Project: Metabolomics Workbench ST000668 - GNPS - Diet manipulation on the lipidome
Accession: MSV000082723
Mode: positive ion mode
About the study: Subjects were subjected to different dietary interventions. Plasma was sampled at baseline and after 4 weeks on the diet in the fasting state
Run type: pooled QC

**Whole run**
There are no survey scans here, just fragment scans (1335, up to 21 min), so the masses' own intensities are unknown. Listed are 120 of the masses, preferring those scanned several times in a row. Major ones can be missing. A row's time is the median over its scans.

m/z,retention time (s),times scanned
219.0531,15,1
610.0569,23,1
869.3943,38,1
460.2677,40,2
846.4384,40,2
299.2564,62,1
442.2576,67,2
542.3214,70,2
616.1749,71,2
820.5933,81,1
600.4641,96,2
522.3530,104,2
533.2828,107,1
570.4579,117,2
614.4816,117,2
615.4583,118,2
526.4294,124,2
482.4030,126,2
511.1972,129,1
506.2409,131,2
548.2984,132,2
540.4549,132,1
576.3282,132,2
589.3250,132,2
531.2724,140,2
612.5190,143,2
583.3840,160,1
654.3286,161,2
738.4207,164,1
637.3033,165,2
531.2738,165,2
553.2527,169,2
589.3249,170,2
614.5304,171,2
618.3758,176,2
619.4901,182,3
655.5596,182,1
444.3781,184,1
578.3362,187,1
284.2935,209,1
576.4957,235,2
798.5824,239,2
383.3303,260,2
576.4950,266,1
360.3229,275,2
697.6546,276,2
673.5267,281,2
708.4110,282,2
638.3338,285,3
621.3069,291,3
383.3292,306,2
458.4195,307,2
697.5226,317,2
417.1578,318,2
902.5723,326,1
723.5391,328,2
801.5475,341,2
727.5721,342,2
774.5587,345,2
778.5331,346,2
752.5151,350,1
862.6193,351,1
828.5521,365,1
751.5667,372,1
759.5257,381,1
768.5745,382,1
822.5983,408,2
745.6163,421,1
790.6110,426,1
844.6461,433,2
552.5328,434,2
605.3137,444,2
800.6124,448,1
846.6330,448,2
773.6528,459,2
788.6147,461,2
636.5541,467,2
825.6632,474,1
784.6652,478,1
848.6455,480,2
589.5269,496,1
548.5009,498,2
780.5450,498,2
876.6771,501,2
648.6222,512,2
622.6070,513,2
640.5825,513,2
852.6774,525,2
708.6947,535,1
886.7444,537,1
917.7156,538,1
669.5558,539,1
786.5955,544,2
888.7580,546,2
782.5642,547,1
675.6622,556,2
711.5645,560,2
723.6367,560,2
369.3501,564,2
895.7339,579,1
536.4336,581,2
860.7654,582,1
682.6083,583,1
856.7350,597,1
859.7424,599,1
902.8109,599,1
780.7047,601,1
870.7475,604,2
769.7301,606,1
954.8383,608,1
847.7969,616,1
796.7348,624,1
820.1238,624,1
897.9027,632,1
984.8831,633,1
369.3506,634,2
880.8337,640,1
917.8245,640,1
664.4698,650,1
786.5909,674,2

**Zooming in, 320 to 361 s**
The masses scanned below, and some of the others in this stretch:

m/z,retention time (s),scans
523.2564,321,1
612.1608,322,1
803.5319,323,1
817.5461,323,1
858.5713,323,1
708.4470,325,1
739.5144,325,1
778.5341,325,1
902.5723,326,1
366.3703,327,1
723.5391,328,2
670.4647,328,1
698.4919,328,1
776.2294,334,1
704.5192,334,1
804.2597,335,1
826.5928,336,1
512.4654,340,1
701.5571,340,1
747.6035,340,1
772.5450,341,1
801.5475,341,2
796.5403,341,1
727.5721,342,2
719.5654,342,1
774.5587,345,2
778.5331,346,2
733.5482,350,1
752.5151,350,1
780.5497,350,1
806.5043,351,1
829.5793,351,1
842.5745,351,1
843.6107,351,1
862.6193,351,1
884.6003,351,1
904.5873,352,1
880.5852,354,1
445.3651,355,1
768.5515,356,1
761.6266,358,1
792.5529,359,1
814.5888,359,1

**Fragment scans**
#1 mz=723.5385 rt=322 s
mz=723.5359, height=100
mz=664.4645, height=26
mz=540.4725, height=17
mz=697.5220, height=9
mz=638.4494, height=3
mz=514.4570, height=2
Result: C39H77N2NaO6P+; most likely C39H77N2O6P as [M+Na]+. No structure assigned. Confidence 0.94. Class: Sphingolipids.
Assigned peaks:
m/z 514.4570 C32H61NNaO2+
m/z 540.4725 C34H63NNaO2+
m/z 638.4494 C34H66NNaO6P+
m/z 664.4645 C36H68NNaO6P+
m/z 697.5220 C37H75N2NaO6P+
m/z 723.5359 C39H77N2NaO6P+ (precursor)

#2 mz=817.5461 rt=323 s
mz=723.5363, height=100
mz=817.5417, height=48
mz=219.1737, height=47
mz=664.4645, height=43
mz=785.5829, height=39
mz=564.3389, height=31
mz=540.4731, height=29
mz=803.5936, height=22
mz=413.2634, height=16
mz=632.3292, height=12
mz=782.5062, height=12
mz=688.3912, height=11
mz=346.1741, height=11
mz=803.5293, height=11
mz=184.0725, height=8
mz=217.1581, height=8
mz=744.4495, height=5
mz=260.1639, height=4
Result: Ion formula probably C48H73N4O7+. This scan alone may not settle the call. Confidence 0.65.
Assigned peaks:
m/z 217.1581 C15H21O+
m/z 219.1737 C15H23O+
m/z 346.1741 C18H24N3O4+
m/z 413.2634 C21H37N2O6+
m/z 564.3389 C33H46N3O5+
m/z 632.3292 C36H46N3O7+
m/z 664.4645 C40H62N3O5+
m/z 688.3912 C40H54N3O7+
m/z 782.5062 C48H68N3O6+
m/z 803.5293 C47H71N4O7+
m/z 817.5417 C48H73N4O7+ (precursor)

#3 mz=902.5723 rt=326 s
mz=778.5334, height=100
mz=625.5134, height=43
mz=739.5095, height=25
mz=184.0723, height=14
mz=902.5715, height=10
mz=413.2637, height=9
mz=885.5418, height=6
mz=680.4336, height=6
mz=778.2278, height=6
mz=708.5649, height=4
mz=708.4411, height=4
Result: Level 3: PI 38:5 | C47H81O13P | [M+NH4]+. Only the total of carbons and double bonds is known.
Assigned peaks:
m/z 413.2637 C19H42O7P+
m/z 885.5418 C47H82O13P+
m/z 902.5715 C47H85NO13P+ (precursor)

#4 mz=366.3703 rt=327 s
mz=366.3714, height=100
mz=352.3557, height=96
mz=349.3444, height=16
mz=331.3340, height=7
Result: Ion formula C24H48NO+; adduct and structure open. Confidence 0.93.
Assigned peaks:
m/z 331.3340 C24H43+
m/z 349.3444 C24H45O+
m/z 352.3557 C23H46NO+
m/z 366.3714 C24H48NO+ (precursor)

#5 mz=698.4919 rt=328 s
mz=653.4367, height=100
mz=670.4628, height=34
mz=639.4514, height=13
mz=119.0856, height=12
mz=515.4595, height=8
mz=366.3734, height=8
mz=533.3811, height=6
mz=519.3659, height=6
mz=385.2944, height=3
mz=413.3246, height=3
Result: Precursor loses C2H4 to 670.4628, C2H7N to 653.4367. Fragments with one fitting formula: 119.0856 C9H11+. Ranked ion formulas (unconfirmed): C42H68NO7+ 0.11.

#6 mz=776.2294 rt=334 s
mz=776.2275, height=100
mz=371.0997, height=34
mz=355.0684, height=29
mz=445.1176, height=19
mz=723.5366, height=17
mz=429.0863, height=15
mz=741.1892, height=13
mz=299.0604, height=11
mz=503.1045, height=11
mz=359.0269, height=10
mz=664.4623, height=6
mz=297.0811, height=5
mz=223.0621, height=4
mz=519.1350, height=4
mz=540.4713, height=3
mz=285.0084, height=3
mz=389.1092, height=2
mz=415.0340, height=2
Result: Reads as siloxane background ion. Confidence 0.95.

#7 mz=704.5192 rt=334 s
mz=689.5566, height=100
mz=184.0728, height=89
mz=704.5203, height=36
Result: Ion formula C38H75NO8P+; adduct and structure open.

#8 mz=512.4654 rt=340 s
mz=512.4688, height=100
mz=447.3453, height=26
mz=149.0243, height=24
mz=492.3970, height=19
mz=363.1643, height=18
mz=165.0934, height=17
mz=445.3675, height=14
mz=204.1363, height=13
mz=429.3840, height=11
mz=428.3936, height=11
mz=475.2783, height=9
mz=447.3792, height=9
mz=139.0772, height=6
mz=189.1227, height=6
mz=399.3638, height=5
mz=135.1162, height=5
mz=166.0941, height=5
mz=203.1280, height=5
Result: Fragments with one fitting formula: 135.1162 C10H15+.

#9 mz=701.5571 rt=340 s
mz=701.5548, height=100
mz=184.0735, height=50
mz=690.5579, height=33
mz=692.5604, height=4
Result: [M+H]+ of SM 34:2;O2, C39H77N2O6P (rule-based lipid annotation). Only the total of carbons and double bonds is known.
Assigned peaks:
m/z 184.0735 C5H15NO4P+
m/z 701.5548 C39H78N2O6P+ (precursor)

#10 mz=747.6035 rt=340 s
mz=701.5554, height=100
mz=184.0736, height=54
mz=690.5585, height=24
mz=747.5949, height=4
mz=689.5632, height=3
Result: Ranked ion formulas (unconfirmed): C41H83N2O9+ 0.13.

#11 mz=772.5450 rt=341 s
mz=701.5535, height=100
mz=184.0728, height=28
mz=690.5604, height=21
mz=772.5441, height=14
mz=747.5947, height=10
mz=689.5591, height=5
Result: Ion formula probably C42H79NO9P+.

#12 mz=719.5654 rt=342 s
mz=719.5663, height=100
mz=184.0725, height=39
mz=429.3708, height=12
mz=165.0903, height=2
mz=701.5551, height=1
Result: C39H80N2O7P+; most likely C39H79N2O7P as [M+H]+. No structure assigned. Confidence 0.88.
Assigned peaks:
m/z 165.0903 C10H13O2+
m/z 184.0725 C5H15NO4P+
m/z 429.3708 C24H49N2O4+
m/z 719.5663 C39H80N2O7P+ (precursor)

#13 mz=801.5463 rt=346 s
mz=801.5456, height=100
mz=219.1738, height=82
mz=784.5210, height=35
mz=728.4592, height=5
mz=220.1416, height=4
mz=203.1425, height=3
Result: Tentatively Irganox 3114, CC(C)(C)c1cc(Cn2c(=O)n(Cc3cc(C(C)(C)C)c(O)c(C(C)(C)C)c3)c(=O)n(Cc3cc(C(C)(C)C)c(O)c(C(C)(C)C)c3)c2=O)cc(C(C)(C)C)c1O (C48H69N3O6, [M+NH4]+). Confidence 0.66. Class: Benzene and substituted derivatives.
Assigned peaks:
m/z 219.1738 C15H23O+
m/z 728.4592 C44H62N3O6+
m/z 784.5210 C48H70N3O6+
m/z 801.5456 C48H73N4O6+ (precursor)
Candidates for C48H69N3O6 [M+NH4]+, with the chance of each:
Irganox 3114, CC(C)(C)c1cc(Cn2c(=O)n(Cc3cc(C(C)(C)C)c(O)c(C(C)(C)C)c3)c(=O)n(Cc3cc(C(C)(C)C)c(O)c(C(C)(C)C)c3)c2=O)cc(C(C)(C)C)c1O: 0.66
none of these: 0.34

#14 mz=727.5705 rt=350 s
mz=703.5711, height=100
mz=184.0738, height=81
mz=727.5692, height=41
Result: Ion formula probably C41H80N2O6P+.

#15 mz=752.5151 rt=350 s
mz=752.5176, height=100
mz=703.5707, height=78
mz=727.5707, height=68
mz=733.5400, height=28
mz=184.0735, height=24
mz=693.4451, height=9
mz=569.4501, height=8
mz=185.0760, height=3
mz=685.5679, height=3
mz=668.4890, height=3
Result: Ion formula probably C40H76NNaO8P+. This ion alone may not settle the call. Some main peaks are unassigned, so the spectrum may be mixed.

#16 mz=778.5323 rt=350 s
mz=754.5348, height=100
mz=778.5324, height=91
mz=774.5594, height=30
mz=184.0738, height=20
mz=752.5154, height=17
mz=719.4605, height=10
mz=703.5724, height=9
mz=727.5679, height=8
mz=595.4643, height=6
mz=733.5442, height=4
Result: Ion formula probably C44H77NO8P+.

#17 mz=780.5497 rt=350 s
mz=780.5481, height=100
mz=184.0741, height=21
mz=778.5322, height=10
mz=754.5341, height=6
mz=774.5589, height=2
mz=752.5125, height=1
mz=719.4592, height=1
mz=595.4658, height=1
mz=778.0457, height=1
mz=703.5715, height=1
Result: Lipid: PC 36:5 (C44H78NO8P, [M+H]+). Only the total of carbons and double bonds is known.
Assigned peaks:
m/z 184.0741 C5H15NO4P+
m/z 595.4658 C32H68O7P+
m/z 754.5341 C42H77NO8P+
m/z 780.5481 C44H79NO8P+ (precursor)

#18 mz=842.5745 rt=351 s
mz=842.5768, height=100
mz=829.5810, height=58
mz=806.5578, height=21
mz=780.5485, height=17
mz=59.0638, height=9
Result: Ion formula probably C50H76N5O6+. This ion alone may not settle the call.

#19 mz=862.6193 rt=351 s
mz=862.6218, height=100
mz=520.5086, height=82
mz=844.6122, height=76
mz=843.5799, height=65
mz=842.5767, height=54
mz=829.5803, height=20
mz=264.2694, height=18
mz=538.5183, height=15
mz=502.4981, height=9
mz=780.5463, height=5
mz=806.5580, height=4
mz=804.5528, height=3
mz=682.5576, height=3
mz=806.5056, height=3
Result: Tentatively the lipid Hex2Cer 34:1;O2 (C46H87NO13, [M+H]+). Confidence 0.63.
Assigned peaks:
m/z 264.2694 C18H34N+
m/z 502.4981 C34H64NO+
m/z 520.5086 C34H66NO2+
m/z 538.5183 C34H68NO3+
m/z 780.5463 C40H78NO13+
m/z 806.5580 C42H80NO13+
m/z 844.6122 C46H86NO12+
m/z 862.6218 C46H88NO13+ (precursor)

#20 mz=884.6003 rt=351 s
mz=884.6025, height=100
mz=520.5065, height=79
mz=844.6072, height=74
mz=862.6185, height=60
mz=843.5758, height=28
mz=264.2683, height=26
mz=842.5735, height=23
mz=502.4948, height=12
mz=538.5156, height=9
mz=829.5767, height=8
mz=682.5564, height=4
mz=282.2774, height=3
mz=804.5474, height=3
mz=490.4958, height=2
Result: Elutes with scan 19, and the two masses fit one molecule, C46H87NO13, as [M+H]+ there and [M+Na]+ here. That would make the ion C46H87NNaO13+.
Assigned peaks:
m/z 264.2683 C18H34N+
m/z 538.5156 C34H68NO3+
m/z 884.6025 C46H87NNaO13+ (precursor)

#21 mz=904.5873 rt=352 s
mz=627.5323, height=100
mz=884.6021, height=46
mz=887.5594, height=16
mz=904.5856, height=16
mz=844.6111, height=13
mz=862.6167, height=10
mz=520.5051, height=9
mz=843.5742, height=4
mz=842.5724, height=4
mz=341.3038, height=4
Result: Fragments are those of a phosphatidylinositol. Mass fits PI 38:4, C47H83O13P, as [M+NH4]+.
Assigned peaks:
m/z 341.3038 C21H41O3+
m/z 520.5051 C34H66NO2+
m/z 627.5323 C41H71O4+
m/z 843.5742 C46H84O11P+
m/z 887.5594 C47H84O13P+
m/z 904.5856 C47H87NO13P+ (precursor)

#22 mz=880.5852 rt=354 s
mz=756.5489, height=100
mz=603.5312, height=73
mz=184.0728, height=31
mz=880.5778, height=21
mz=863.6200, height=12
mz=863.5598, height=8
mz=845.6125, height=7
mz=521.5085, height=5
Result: Ion formula probably C45H87NO13P+.

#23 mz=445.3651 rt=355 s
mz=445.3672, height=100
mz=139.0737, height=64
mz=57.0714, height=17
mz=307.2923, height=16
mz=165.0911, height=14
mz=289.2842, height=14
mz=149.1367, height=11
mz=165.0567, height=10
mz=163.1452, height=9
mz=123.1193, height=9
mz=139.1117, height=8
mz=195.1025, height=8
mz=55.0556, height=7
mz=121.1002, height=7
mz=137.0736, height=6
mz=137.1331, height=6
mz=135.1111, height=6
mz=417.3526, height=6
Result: Fragments with one fitting formula: 137.1331 C10H17+, 121.1002 C9H13+.

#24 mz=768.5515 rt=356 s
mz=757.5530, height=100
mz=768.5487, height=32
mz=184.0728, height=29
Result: Ion formula probably C43H79NO8P+. Some main peaks are unassigned, so the spectrum may be mixed.

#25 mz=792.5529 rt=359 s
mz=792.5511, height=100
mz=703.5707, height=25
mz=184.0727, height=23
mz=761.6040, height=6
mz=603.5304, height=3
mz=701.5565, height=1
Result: Ion formula probably C45H79NO8P+. This scan alone may not settle the call.

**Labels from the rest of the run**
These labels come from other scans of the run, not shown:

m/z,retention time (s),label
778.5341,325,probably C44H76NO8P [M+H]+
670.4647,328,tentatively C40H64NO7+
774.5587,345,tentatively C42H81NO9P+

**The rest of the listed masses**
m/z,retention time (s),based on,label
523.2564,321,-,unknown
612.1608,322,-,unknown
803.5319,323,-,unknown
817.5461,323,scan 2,tentatively C48H73N4O7+
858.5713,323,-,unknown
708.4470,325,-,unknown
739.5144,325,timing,probably [M+K]+ of the molecule that gives 723.5391 (C39H77N2O6P)
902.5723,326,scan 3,"PI 38:5, C47H81O13P [M+NH4]+"
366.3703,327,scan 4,C24H48NO+
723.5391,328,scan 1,probably C39H77N2O6P [M+Na]+
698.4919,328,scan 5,unknown
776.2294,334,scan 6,probably a siloxane background ion
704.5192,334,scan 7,probably C38H75NO8P+
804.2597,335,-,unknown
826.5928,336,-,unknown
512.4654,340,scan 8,unknown
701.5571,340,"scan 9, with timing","SM 34:2;O2, C39H77N2O6P [M+H]+, though it may just be [M+H-H2O]+ of the molecule that gives 719.5654 (C39H79N2O7P)"
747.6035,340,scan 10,unknown
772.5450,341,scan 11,tentatively C42H79NO9P+
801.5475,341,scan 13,"tentatively Irganox 3114, C48H69N3O6 [M+NH4]+, usually a lab contaminant"
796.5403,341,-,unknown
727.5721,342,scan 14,tentatively C41H80N2O6P+
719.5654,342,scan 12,probably C39H79N2O7P [M+H]+
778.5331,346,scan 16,tentatively C44H77NO8P+
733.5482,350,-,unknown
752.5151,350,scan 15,tentatively C40H76NNaO8P+ (the spectrum may be mixed)
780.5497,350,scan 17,"PC 36:5, C44H78NO8P [M+H]+"
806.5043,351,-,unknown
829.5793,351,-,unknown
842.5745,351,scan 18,tentatively C50H76N5O6+
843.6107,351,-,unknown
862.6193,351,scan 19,"tentatively Hex2Cer 34:1;O2, C46H87NO13 [M+H]+"
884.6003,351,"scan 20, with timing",probably [M+Na]+ of the molecule that gives 862.6193 (tentatively Hex2Cer 34:1;O2)
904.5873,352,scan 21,"PI 38:4, C47H83O13P [M+NH4]+"
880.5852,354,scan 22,tentatively C45H87NO13P+
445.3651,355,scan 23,unknown
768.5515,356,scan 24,tentatively C43H79NO8P+ (the spectrum may be mixed)
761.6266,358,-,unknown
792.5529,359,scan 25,tentatively C45H79NO8P+
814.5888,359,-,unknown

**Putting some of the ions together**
- At 328 s, 2 masses probably come from one molecule, C39H77N2O6P: 723.5391 [M+Na]+ and 739.5144 [M+K]+.
- At 351 s, 2 masses probably come from one molecule, tentatively Hex2Cer 34:1;O2 (C46H87NO13): 862.6193 [M+H]+ and 884.6003 [M+Na]+.